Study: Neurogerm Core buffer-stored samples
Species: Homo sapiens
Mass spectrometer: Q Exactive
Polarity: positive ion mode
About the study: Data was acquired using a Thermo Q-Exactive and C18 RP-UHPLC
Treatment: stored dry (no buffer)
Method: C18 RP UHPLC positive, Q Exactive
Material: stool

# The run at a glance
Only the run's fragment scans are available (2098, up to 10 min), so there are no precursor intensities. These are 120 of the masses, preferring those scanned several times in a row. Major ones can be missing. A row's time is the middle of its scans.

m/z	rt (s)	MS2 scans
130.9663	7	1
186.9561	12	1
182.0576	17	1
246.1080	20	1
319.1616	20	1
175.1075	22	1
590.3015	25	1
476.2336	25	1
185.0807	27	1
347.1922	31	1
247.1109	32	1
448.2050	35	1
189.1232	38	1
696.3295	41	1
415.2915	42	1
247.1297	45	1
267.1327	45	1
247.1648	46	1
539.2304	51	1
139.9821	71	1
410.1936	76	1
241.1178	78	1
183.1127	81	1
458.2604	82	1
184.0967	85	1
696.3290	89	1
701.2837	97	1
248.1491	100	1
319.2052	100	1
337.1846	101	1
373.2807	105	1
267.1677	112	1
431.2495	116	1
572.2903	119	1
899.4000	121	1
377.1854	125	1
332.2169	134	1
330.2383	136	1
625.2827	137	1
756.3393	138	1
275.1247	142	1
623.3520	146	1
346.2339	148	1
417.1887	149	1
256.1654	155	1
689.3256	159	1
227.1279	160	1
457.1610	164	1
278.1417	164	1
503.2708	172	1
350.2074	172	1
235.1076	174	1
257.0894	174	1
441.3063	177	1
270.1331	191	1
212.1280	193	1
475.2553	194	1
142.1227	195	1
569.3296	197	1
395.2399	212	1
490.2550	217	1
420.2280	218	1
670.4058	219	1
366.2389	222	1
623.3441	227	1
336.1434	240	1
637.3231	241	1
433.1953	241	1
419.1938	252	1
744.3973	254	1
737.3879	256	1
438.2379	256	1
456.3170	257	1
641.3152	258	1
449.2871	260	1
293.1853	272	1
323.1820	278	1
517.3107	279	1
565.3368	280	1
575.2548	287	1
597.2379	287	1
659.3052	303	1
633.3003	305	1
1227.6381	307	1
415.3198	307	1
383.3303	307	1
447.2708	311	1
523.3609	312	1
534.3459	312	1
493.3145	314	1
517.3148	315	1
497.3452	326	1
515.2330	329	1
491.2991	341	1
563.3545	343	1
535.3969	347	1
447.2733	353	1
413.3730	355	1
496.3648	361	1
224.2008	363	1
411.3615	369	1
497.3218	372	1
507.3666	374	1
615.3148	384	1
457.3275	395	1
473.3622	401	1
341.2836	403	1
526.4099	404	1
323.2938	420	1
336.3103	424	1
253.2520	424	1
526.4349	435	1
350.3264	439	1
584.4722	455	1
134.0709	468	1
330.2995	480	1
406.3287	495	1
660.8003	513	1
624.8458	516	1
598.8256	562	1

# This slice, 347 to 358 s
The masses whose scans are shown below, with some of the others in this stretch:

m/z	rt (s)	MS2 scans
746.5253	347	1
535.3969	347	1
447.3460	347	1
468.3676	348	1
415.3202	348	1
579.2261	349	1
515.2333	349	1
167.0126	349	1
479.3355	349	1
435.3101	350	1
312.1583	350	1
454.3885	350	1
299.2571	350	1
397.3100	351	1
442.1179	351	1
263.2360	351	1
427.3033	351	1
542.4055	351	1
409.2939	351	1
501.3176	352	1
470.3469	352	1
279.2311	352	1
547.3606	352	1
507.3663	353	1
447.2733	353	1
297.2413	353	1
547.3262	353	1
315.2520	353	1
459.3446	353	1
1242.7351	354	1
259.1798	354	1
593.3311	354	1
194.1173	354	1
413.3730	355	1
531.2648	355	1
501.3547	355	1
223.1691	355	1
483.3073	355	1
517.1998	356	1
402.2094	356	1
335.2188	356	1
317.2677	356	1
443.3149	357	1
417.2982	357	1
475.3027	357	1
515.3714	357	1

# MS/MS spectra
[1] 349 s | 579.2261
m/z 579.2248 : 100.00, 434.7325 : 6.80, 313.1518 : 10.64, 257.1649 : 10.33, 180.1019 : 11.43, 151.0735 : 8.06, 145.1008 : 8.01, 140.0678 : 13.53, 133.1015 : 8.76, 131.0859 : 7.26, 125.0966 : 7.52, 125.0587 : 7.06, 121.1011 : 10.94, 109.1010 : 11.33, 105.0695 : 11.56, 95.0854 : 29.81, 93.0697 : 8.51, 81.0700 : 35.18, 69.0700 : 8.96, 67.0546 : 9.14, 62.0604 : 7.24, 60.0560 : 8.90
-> Small ions: 145.1008 C11H13+, 133.1015 C10H13+, 131.0859 C10H11+, 125.0966 C8H13O+, 121.1011 C9H13+, 109.1010 C8H13+, 105.0695 C8H9+, 95.0854 C7H11+, 93.0697 C7H9+, 81.0700 C6H9+, 69.0700 C5H9+, 67.0546 C5H7+, 62.0604 C2H8NO+.

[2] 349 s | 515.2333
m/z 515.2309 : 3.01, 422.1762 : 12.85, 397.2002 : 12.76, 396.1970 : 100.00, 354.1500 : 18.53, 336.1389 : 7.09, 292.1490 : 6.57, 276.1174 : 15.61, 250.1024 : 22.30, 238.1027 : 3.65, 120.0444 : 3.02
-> [M+H]+ of C31H31FN2O4, probably CC(C)c1c(C(=O)Nc2ccccc2)c(-c2ccccc2)c(-c2ccc(F)cc2)n1CCC(O)CC(=O)O. Class: Pyrroles.
Chance of each structure for C31H31FN2O4 [M+H]+: 71% CC(C)c1c(C(=O)Nc2ccccc2)c(-c2ccccc2)c(-c2ccc(F)cc2)n1CCC(O)CC(=O)O | 29% not listed
Peaks: m/z 515.2309 precursor | m/z 292.1490 C20H19FN+ | m/z 276.1174 C19H15FN+ | m/z 250.1024 C17H13FN+

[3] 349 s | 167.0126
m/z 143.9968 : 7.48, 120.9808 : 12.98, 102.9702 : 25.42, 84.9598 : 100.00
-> Likely inorganic or metal-containing ion.

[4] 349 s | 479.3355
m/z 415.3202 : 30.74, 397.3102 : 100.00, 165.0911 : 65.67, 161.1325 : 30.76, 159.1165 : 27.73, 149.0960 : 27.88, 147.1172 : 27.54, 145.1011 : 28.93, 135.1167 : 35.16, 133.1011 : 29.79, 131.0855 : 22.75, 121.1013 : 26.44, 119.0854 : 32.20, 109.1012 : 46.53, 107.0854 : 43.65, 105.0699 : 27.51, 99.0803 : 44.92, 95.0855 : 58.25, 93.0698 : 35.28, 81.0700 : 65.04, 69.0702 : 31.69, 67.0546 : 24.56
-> Best ion formula, uncertain: C28H47O6+. This scan alone may not settle the call.
Peaks: m/z 415.3202 C27H43O3+ | m/z 397.3102 C27H41O2+ | m/z 165.0911 C10H13O2+ | m/z 161.1325 C12H17+ | m/z 159.1165 C12H15+ | m/z 149.0960 C10H13O+ | m/z 147.1172 C11H15+ | m/z 145.1011 C11H13+ | m/z 135.1167 C10H15+ | m/z 133.1011 C10H13+ | m/z 131.0855 C10H11+ | m/z 121.1013 C9H13+ | m/z 119.0854 C9H11+ | m/z 109.1012 C8H13+ | m/z 107.0854 C8H11+ | m/z 105.0699 C8H9+ | m/z 99.0803 C6H11O+ | m/z 95.0855 C7H11+ | m/z 93.0698 C7H9+ | m/z 81.0700 C6H9+ | m/z 69.0702 C5H9+ | m/z 67.0546 C5H7+

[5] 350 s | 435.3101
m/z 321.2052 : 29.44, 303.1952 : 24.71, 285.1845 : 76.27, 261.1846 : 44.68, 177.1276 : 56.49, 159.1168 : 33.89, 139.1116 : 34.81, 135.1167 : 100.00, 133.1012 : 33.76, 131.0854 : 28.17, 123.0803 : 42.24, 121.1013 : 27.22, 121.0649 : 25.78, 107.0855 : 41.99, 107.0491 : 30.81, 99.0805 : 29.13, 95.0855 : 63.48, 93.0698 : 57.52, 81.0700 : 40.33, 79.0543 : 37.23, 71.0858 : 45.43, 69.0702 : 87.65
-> The ion is C26H43O5+.
Peaks: m/z 321.2052 C19H29O4+ | m/z 303.1952 C19H27O3+ | m/z 261.1846 C17H25O2+ | m/z 177.1276 C12H17O+ | m/z 159.1168 C12H15+ | m/z 139.1116 C9H15O+ | m/z 135.1167 C10H15+ | m/z 133.1012 C10H13+ | m/z 131.0854 C10H11+ | m/z 123.0803 C8H11O+ | m/z 121.1013 C9H13+ | m/z 121.0649 C8H9O+ | m/z 107.0855 C8H11+ | m/z 107.0491 C7H7O+ | m/z 99.0805 C6H11O+ | m/z 95.0855 C7H11+ | m/z 93.0698 C7H9+ | m/z 81.0700 C6H9+ | m/z 79.0543 C6H7+ | m/z 71.0858 C5H11+ | m/z 69.0702 C5H9+

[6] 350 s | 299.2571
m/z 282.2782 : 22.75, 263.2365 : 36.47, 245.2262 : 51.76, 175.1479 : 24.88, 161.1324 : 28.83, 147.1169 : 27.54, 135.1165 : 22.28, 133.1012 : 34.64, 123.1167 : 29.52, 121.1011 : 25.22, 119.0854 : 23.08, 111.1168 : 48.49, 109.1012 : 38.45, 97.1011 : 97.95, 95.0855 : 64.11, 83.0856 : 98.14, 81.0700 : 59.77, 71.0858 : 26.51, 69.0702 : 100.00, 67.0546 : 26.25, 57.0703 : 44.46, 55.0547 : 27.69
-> The ion is C18H35O3+.
Peaks: m/z 263.2365 C18H31O+ | m/z 245.2262 C18H29+ | m/z 161.1324 C12H17+ | m/z 147.1169 C11H15+ | m/z 135.1165 C10H15+ | m/z 133.1012 C10H13+ | m/z 123.1167 C9H15+ | m/z 121.1011 C9H13+ | m/z 119.0854 C9H11+ | m/z 111.1168 C8H15+ | m/z 109.1012 C8H13+ | m/z 97.1011 C7H13+ | m/z 95.0855 C7H11+ | m/z 83.0856 C6H11+ | m/z 81.0700 C6H9+ | m/z 71.0858 C5H11+ | m/z 69.0702 C5H9+ | m/z 67.0546 C5H7+ | m/z 57.0703 C4H9+ | m/z 55.0547 C4H7+

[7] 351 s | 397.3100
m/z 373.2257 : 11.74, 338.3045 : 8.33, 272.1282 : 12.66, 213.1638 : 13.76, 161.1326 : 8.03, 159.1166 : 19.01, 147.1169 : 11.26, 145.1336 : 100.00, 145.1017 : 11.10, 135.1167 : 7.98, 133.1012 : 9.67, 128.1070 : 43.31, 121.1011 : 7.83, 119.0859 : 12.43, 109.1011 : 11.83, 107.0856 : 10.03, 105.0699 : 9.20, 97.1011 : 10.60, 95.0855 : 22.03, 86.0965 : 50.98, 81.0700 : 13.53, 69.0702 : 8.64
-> Small ions: 161.1326 C12H17+, 159.1166 C12H15+, 147.1169 C11H15+, 145.1017 C11H13+, 135.1167 C10H15+, 133.1012 C10H13+, 121.1011 C9H13+, 119.0859 C9H11+, 109.1011 C8H13+, 107.0856 C8H11+, 105.0699 C8H9+, 97.1011 C7H13+, 95.0855 C7H11+, 86.0965 C5H12N+, 81.0700 C6H9+, 69.0702 C5H9+. Commonly read as 86.0965 (leucine or isoleucine immonium), though other structures fit.

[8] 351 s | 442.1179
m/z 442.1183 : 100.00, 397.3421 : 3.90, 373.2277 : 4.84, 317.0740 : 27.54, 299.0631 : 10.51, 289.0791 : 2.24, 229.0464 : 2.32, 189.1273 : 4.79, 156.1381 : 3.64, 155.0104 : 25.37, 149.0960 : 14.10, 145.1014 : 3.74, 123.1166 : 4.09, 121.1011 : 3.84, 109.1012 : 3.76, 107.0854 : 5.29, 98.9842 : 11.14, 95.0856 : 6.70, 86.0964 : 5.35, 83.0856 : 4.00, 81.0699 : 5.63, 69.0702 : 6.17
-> [M+Na]+ of C20H19F2N3O5; best candidate, uncertain: Dolutegravir, CC1CCOC2Cn3cc(C(=O)NCc4ccc(F)cc4F)c(=O)c(O)c3C(=O)N12. Class: Pyridines and derivatives.
Chance of each structure for C20H19F2N3O5 [M+Na]+: 58% Dolutegravir, CC1CCOC2Cn3cc(C(=O)NCc4ccc(F)cc4F)c(=O)c(O)c3C(=O)N12 | 42% not listed
Peaks: m/z 442.1183 precursor | m/z 189.1273 C13H17O+ | m/z 149.0960 C10H13O+ | m/z 123.1166 C9H15+ | m/z 121.1011 C9H13+ | m/z 109.1012 C8H13+ | m/z 107.0854 C8H11+ | m/z 95.0856 C7H11+ | m/z 86.0964 C5H12N+ | m/z 83.0856 C6H11+ | m/z 81.0699 C6H9+ | m/z 69.0702 C5H9+

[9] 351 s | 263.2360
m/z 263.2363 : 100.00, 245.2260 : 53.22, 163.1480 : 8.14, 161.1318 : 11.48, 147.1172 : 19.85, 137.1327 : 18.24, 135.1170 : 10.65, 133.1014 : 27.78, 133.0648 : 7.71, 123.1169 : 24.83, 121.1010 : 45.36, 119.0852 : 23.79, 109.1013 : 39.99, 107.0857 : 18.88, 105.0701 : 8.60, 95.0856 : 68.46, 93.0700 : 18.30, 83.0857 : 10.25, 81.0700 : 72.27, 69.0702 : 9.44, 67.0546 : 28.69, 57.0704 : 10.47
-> The ion is C18H31O+. Class: Fatty Acyls.
Peaks: m/z 263.2363 precursor | m/z 245.2260 C18H29+ | m/z 163.1480 C12H19+ | m/z 161.1318 C12H17+ | m/z 147.1172 C11H15+ | m/z 137.1327 C10H17+ | m/z 135.1170 C10H15+ | m/z 133.1014 C10H13+ | m/z 123.1169 C9H15+ | m/z 121.1010 C9H13+ | m/z 119.0852 C9H11+ | m/z 109.1013 C8H13+ | m/z 107.0857 C8H11+ | m/z 105.0701 C8H9+ | m/z 95.0856 C7H11+ | m/z 93.0700 C7H9+ | m/z 83.0857 C6H11+ | m/z 81.0700 C6H9+ | m/z 69.0702 C5H9+ | m/z 67.0546 C5H7+ | m/z 57.0704 C4H9+

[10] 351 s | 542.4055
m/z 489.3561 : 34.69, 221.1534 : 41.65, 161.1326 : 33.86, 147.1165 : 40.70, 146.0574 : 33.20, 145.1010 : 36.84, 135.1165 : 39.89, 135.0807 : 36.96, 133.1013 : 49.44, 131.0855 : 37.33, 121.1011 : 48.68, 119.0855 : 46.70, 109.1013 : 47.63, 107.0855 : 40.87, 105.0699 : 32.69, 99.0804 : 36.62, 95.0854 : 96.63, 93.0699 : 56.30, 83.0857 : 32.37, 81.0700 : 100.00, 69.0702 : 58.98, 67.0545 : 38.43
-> C30H56NO7+; most likely C30H52O7 as [M+NH4]+. No structure assigned.
Chance of each structure for C30H52O7 [M+NH4]+: 12% Cubensic acid, CCC(C)CC(C=C(C)C(O)C(C)C=CC(O)C(C)C=CC(O)C(C)C=C(C)C(O)C(C)C(=O)O)CO | 12% C=CC(C=C(O)C(O)C(C)C=CC(O)C(C)CCC(O)C(C)C=C(C)C(O)C(C)C(=O)O)CC(C)CC | 76% not listed
Peaks: m/z 489.3561 C30H49O5+ | m/z 221.1534 C14H21O2+ | m/z 161.1326 C12H17+ | m/z 147.1165 C11H15+ | m/z 145.1010 C11H13+ | m/z 135.1165 C10H15+ | m/z 135.0807 C9H11O+ | m/z 133.1013 C10H13+ | m/z 131.0855 C10H11+ | m/z 121.1011 C9H13+ | m/z 119.0855 C9H11+ | m/z 109.1013 C8H13+ | m/z 107.0855 C8H11+ | m/z 105.0699 C8H9+ | m/z 99.0804 C6H11O+ | m/z 95.0854 C7H11+ | m/z 93.0699 C7H9+ | m/z 83.0857 C6H11+ | m/z 81.0700 C6H9+ | m/z 69.0702 C5H9+ | m/z 67.0545 C5H7+

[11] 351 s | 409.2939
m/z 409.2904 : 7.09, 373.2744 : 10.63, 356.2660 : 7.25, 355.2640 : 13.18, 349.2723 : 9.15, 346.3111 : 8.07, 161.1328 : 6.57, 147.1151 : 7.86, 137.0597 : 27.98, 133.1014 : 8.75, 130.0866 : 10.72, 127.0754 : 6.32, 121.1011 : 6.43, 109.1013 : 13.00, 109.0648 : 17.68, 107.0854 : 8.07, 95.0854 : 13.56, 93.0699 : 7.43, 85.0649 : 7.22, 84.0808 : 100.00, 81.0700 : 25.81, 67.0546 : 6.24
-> Losses from the precursor: 2 H2O to 373.2744, 3 H2O to 355.2640. Small ions: 161.1328 C12H17+, 133.1014 C10H13+, 130.0866 C6H12NO2+, 121.1011 C9H13+, 109.1013 C8H13+, 107.0854 C8H11+, 95.0854 C7H11+, 93.0699 C7H9+, 85.0649 C5H9O+, 84.0808 C5H10N+, 81.0700 C6H9+, 67.0546 C5H7+. Commonly read as 84.0808 (lysine or pipecolate immonium), though other structures fit.

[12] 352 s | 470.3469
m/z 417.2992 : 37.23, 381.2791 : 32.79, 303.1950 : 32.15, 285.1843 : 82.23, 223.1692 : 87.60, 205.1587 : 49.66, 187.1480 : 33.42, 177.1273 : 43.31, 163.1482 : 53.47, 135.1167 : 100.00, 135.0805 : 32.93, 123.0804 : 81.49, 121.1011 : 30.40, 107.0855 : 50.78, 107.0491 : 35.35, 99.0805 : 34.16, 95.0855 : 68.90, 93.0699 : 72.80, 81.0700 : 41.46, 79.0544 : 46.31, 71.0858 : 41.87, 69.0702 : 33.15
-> Best ion formula, uncertain: C26H48NO6+. Another ion of the same compound would help confirm this.
Peaks: m/z 417.2992 C26H41O4+ | m/z 381.2791 C26H37O2+ | m/z 223.1692 C14H23O2+ | m/z 205.1587 C14H21O+ | m/z 187.1480 C14H19+ | m/z 177.1273 C12H17O+ | m/z 163.1482 C12H19+ | m/z 135.1167 C10H15+ | m/z 135.0805 C9H11O+ | m/z 123.0804 C8H11O+ | m/z 121.1011 C9H13+ | m/z 107.0855 C8H11+ | m/z 107.0491 C7H7O+ | m/z 99.0805 C6H11O+ | m/z 95.0855 C7H11+ | m/z 93.0699 C7H9+ | m/z 81.0700 C6H9+ | m/z 79.0544 C6H7+ | m/z 71.0858 C5H11+ | m/z 69.0702 C5H9+

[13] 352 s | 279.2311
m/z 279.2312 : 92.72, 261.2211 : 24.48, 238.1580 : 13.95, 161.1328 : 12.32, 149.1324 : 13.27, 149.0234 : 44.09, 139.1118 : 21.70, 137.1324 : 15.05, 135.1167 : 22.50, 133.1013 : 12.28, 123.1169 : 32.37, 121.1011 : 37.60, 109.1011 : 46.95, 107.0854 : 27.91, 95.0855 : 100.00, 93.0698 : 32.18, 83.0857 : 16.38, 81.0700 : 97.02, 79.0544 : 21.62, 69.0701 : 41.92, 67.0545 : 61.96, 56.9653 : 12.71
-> The ion is C18H31O2+. Class: Fatty Acyls.
Peaks: m/z 279.2312 precursor | m/z 261.2211 C18H29O+ | m/z 161.1328 C12H17+ | m/z 149.1324 C11H17+ | m/z 139.1118 C9H15O+ | m/z 137.1324 C10H17+ | m/z 135.1167 C10H15+ | m/z 133.1013 C10H13+ | m/z 123.1169 C9H15+ | m/z 121.1011 C9H13+ | m/z 109.1011 C8H13+ | m/z 107.0854 C8H11+ | m/z 95.0855 C7H11+ | m/z 93.0698 C7H9+ | m/z 83.0857 C6H11+ | m/z 81.0700 C6H9+ | m/z 79.0544 C6H7+ | m/z 69.0701 C5H9+ | m/z 67.0545 C5H7+

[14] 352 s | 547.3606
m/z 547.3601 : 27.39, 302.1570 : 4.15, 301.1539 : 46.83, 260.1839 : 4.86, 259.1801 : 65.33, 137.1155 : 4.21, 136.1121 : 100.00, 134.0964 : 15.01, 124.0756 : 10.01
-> Comes out with scan 10, and together they fit one molecule, C30H52O7, as [M+NH4]+ there and [M+Na]+ here. That would make the ion C30H52NaO7+.

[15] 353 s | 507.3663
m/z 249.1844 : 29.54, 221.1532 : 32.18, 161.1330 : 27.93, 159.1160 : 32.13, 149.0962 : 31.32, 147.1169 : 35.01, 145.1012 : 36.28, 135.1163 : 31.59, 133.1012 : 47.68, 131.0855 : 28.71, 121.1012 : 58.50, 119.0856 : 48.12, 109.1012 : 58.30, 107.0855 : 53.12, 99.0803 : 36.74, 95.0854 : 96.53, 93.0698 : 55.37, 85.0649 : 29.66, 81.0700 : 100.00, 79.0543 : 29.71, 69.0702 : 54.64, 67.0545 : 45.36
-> The ion is C30H51O6+.
Peaks: m/z 249.1844 C16H25O2+ | m/z 221.1532 C14H21O2+ | m/z 161.1330 C12H17+ | m/z 159.1160 C12H15+ | m/z 149.0962 C10H13O+ | m/z 147.1169 C11H15+ | m/z 145.1012 C11H13+ | m/z 135.1163 C10H15+ | m/z 133.1012 C10H13+ | m/z 131.0855 C10H11+ | m/z 121.1012 C9H13+ | m/z 119.0856 C9H11+ | m/z 109.1012 C8H13+ | m/z 107.0855 C8H11+ | m/z 99.0803 C6H11O+ | m/z 95.0854 C7H11+ | m/z 93.0698 C7H9+ | m/z 85.0649 C5H9O+ | m/z 81.0700 C6H9+ | m/z 79.0543 C6H7+ | m/z 69.0702 C5H9+ | m/z 67.0545 C5H7+

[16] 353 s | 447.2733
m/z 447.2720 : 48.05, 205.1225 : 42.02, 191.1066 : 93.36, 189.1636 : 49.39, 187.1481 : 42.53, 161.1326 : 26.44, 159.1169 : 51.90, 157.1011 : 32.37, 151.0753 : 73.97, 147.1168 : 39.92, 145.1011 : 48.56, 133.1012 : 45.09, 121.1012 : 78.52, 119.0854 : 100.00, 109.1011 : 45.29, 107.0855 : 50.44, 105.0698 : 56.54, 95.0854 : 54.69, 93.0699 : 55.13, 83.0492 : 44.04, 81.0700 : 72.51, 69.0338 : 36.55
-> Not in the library, but it fragments like Gamabufotalin (CC12CCC(O)CC1CCC1C2C(O)CC2(C)C(c3ccc(=O)oc3)CCC12O) offset by +44.0262 = +C2H4O. So [M+H]+ of C26H38O6. The scaffold is a hypothesis.
Peaks: m/z 447.2720 precursor | m/z 205.1225 C13H17O2+ | m/z 191.1066 C12H15O2+ | m/z 161.1326 C12H17+ | m/z 159.1169 C12H15+ | m/z 157.1011 C12H13+ | m/z 147.1168 C11H15+ | m/z 145.1011 C11H13+ | m/z 133.1012 C10H13+ | m/z 121.1012 C9H13+ | m/z 119.0854 C9H11+ | m/z 109.1011 C8H13+ | m/z 107.0855 C8H11+ | m/z 105.0698 C8H9+ | m/z 95.0854 C7H11+ | m/z 93.0699 C7H9+ | m/z 81.0700 C6H9+

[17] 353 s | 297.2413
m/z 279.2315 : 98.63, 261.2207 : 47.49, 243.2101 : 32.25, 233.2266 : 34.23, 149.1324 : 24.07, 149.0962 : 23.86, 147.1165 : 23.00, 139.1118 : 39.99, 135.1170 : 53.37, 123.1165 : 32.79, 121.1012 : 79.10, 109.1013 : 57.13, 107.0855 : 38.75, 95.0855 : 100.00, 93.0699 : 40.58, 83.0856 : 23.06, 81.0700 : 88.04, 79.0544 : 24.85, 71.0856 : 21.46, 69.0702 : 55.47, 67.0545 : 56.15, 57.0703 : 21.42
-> The ion is C18H33O3+.
Peaks: m/z 279.2315 C18H31O2+ | m/z 261.2207 C18H29O+ | m/z 243.2101 C18H27+ | m/z 233.2266 C17H29+ | m/z 149.1324 C11H17+ | m/z 149.0962 C10H13O+ | m/z 147.1165 C11H15+ | m/z 139.1118 C9H15O+ | m/z 135.1170 C10H15+ | m/z 123.1165 C9H15+ | m/z 121.1012 C9H13+ | m/z 109.1013 C8H13+ | m/z 107.0855 C8H11+ | m/z 95.0855 C7H11+ | m/z 93.0699 C7H9+ | m/z 83.0856 C6H11+ | m/z 81.0700 C6H9+ | m/z 79.0544 C6H7+ | m/z 71.0856 C5H11+ | m/z 69.0702 C5H9+ | m/z 67.0545 C5H7+ | m/z 57.0703 C4H9+

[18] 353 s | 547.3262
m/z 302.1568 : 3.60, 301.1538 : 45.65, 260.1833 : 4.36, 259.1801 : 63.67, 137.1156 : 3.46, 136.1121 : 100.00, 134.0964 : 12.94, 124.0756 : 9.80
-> C32H43N4O4+; most likely C32H42N4O4 as [M+H]+. No structure assigned. Class: Tetrapyrroles and derivatives.
Peaks: m/z 301.1538 C17H21N2O3+ | m/z 259.1801 C16H23N2O+ | m/z 136.1121 C9H14N+ | m/z 134.0964 C9H12N+ | m/z 124.0756 C7H10NO+

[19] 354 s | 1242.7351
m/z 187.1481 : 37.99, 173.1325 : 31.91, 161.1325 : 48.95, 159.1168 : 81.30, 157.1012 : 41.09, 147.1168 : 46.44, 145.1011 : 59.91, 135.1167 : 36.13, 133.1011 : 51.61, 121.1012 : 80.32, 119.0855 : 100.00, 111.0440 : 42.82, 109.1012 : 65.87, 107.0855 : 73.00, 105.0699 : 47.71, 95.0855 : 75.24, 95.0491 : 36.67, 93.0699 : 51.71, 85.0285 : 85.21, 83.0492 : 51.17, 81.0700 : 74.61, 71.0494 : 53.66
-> Best ion formula, uncertain: C64H108NO22+.
Peaks: m/z 187.1481 C14H19+ | m/z 173.1325 C13H17+ | m/z 161.1325 C12H17+ | m/z 159.1168 C12H15+ | m/z 157.1012 C12H13+ | m/z 147.1168 C11H15+ | m/z 145.1011 C11H13+ | m/z 135.1167 C10H15+ | m/z 133.1011 C10H13+ | m/z 121.1012 C9H13+ | m/z 119.0855 C9H11+ | m/z 111.0440 C6H7O2+ | m/z 109.1012 C8H13+ | m/z 107.0855 C8H11+ | m/z 105.0699 C8H9+ | m/z 95.0855 C7H11+ | m/z 95.0491 C6H7O+ | m/z 93.0699 C7H9+ | m/z 85.0285 C4H5O2+ | m/z 83.0492 C5H7O+ | m/z 81.0700 C6H9+ | m/z 71.0494 C4H7O+

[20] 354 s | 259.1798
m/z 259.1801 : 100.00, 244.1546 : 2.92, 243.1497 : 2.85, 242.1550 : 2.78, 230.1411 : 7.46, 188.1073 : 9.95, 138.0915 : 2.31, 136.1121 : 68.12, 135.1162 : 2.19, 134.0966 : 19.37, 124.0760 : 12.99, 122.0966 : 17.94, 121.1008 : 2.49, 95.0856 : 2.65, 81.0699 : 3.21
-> The ion is C16H23N2O+.
Peaks: m/z 259.1801 precursor | m/z 243.1497 C15H19N2O+ | m/z 242.1550 C16H20NO+ | m/z 230.1411 C14H18N2O+• | m/z 188.1073 C12H14NO+ | m/z 136.1121 C9H14N+ | m/z 134.0966 C9H12N+ | m/z 124.0760 C7H10NO+ | m/z 122.0966 C8H12N+ | m/z 81.0699 C6H9+

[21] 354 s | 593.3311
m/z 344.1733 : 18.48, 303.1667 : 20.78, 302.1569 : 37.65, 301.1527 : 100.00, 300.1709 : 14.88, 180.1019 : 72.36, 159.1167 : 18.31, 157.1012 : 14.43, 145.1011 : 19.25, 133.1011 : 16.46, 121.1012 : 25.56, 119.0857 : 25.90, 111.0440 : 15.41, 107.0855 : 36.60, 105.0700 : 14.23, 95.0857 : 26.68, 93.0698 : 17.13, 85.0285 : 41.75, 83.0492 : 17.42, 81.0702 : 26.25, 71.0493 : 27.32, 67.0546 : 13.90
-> Best ion formula, uncertain: C32H49O10+.
Peaks: m/z 300.1709 C19H24O3+• | m/z 159.1167 C12H15+ | m/z 157.1012 C12H13+ | m/z 145.1011 C11H13+ | m/z 133.1011 C10H13+ | m/z 121.1012 C9H13+ | m/z 119.0857 C9H11+ | m/z 111.0440 C6H7O2+ | m/z 107.0855 C8H11+ | m/z 105.0700 C8H9+ | m/z 95.0857 C7H11+ | m/z 93.0698 C7H9+ | m/z 85.0285 C4H5O2+ | m/z 83.0492 C5H7O+ | m/z 81.0702 C6H9+ | m/z 71.0493 C4H7O+ | m/z 67.0546 C5H7+

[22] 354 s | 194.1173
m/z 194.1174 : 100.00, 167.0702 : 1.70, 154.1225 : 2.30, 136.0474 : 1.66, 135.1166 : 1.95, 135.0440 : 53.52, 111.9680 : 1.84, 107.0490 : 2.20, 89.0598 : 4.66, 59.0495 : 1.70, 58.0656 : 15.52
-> [M]+ of C11H16NO2; best candidate, uncertain: (4-carboxyphenyl)methyl-trimethylazanium, C[N+](C)(C)Cc1ccc(C(=O)O)cc1.
Chance of each structure for C11H16NO2 [M]+: 57% (4-carboxyphenyl)methyl-trimethylazanium, C[N+](C)(C)Cc1ccc(C(=O)O)cc1 | 6% (3-carboxyphenyl)methyl-trimethylazanium, C[N+](C)(C)Cc1cccc(C(=O)O)c1 | 37% not listed
Peaks: m/z 194.1174 precursor | m/z 135.0440 C8H7O2+ | m/z 107.0490 C7H7O+ | m/z 58.0656 C3H8N+

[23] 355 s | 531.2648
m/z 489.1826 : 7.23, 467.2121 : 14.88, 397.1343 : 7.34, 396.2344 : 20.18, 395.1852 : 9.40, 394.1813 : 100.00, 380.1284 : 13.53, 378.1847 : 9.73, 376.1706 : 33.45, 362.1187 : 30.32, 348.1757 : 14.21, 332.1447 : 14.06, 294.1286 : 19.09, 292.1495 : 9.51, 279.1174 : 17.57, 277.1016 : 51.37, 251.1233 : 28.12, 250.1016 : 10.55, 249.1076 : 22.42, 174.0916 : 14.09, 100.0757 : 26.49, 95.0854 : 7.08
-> Small ions: 95.0854 C7H11+.

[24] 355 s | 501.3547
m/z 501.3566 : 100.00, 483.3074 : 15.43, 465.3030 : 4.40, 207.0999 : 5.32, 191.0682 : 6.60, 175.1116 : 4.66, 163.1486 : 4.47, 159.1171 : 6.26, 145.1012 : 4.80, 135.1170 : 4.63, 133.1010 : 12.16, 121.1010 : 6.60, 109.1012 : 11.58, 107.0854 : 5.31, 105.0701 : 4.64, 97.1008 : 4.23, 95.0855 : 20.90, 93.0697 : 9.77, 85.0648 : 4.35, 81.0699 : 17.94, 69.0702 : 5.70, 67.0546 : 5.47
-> Best ion formula, uncertain: C29H50NaO5+. Another ion of the same compound would help confirm this.
Peaks: m/z 501.3566 precursor | m/z 207.0999 C10H16NaO3+ | m/z 191.0682 C9H12NaO3+ | m/z 175.1116 C12H15O+ | m/z 163.1486 C12H19+ | m/z 159.1171 C12H15+ | m/z 145.1012 C11H13+ | m/z 135.1170 C10H15+ | m/z 133.1010 C10H13+ | m/z 121.1010 C9H13+ | m/z 109.1012 C8H13+ | m/z 107.0854 C8H11+ | m/z 105.0701 C8H9+ | m/z 97.1008 C7H13+ | m/z 95.0855 C7H11+ | m/z 93.0697 C7H9+ | m/z 85.0648 C5H9O+ | m/z 81.0699 C6H9+ | m/z 69.0702 C5H9+ | m/z 67.0546 C5H7+

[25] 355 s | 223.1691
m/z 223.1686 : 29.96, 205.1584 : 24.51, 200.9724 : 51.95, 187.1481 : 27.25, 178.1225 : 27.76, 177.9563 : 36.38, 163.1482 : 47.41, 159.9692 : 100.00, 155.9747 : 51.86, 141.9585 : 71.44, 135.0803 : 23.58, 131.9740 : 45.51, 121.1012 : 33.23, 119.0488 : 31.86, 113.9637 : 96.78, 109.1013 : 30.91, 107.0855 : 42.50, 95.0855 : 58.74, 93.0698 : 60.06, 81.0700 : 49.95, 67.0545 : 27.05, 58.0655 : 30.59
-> Best ion formula, uncertain: C14H23O2+.

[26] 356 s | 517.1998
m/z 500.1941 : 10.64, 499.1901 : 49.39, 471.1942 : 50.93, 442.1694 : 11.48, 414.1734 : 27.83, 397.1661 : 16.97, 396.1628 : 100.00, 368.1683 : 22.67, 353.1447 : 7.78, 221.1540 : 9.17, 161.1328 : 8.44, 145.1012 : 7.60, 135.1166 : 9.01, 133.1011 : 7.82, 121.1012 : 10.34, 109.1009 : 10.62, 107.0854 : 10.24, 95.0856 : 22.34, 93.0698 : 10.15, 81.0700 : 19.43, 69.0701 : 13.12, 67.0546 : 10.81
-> Candidate ion formulas, none certain: C26H33N2O7S+, score 0.52. The first would be C26H32N2O7S as [M+H]+. Assuming C26H33N2O7S+: fragments: 499.1901 C26H31N2O6S+, 471.1942 C25H31N2O5S+, 442.1694 C24H28NO5S+, 414.1734 C23H28NO4S+, 396.1628 C23H26NO3S+, 221.1540 C14H21O2+, 161.1328 C12H17+, 145.1012 C11H13+, 135.1166 C10H15+, 133.1011 C10H13+, 121.1012 C9H13+, 109.1009 C8H13+, 107.0854 C8H11+, 95.0856 C7H11+, 93.0698 C7H9+, 81.0700 C6H9+, 69.0701 C5H9+, 67.0546 C5H7+. Losses from the precursor: H2O to 499.1901, CH2O2 to 471.1942, C2H5NO2 to 442.1694.

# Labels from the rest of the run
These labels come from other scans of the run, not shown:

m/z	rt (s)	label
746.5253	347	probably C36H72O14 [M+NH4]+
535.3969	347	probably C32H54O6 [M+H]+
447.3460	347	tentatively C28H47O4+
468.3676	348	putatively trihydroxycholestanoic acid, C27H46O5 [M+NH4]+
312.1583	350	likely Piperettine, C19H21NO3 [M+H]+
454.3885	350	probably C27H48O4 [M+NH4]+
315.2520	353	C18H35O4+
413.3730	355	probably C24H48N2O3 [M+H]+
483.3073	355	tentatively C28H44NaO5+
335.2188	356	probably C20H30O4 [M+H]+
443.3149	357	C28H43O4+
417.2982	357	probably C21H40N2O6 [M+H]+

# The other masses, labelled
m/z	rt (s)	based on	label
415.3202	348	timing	probably [M+H-2H2O]+ of the molecule that gives 468.3676 (putatively trihydroxycholestanoic acid)
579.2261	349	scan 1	unknown
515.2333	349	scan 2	likely CC(C)c1c(C(=O)Nc2ccccc2)c(-c2ccccc2)c(-c2ccc(F)cc2)n1CCC(O)CC(=O)O, C31H31FN2O4 [M+H]+
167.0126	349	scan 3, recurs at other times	probably an inorganic or metal-containing ion (perhaps background, or a peak's tail)
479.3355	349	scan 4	tentatively C28H47O6+
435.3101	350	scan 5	C26H43O5+
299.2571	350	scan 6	C18H35O3+
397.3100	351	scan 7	unknown
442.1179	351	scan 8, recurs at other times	tentatively Dolutegravir, C20H19F2N3O5 [M+Na]+ (perhaps background, or a peak's tail)
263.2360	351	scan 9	C18H31O+
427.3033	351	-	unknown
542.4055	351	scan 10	probably C30H52O7 [M+NH4]+
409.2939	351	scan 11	unknown
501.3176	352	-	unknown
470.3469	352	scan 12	tentatively C26H48NO6+
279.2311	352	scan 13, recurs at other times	C18H31O2+ (perhaps background, or a peak's tail)
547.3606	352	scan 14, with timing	probably [M+Na]+ of the molecule that gives 542.4055 (C30H52O7)
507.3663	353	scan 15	C30H51O6+
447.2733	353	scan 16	probably C26H38O6 [M+H]+
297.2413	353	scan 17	C18H33O3+
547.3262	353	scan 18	probably C32H42N4O4 [M+H]+
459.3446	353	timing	probably [M+Na]+ of the molecule that gives 454.3885 (C27H48O4)
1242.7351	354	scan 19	tentatively C64H108NO22+
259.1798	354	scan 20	C16H23N2O+
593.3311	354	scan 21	tentatively C32H49O10+
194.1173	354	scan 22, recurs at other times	tentatively (4-carboxyphenyl)methyl-trimethylazanium, C11H16NO2 [M]+, usually a lab contaminant (perhaps background, or a peak's tail)
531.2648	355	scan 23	unknown
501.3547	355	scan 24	tentatively C29H50NaO5+
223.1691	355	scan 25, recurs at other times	tentatively C14H23O2+ (perhaps background, or a peak's tail)
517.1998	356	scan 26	unknown
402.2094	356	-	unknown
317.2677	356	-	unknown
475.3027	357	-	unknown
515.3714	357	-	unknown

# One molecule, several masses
- At 348 s, 2 masses probably come from one molecule, putatively trihydroxycholestanoic acid (C27H46O5): 468.3676 [M+NH4]+ and 415.3202 [M+H-2H2O]+.
- At 350 s, 2 masses probably come from one molecule, C27H48O4: 454.3885 [M+NH4]+ and 459.3446 [M+Na]+.
- At 351 s, 2 masses probably come from one molecule, C30H52O7: 542.4055 [M+NH4]+ and 547.3606 [M+Na]+.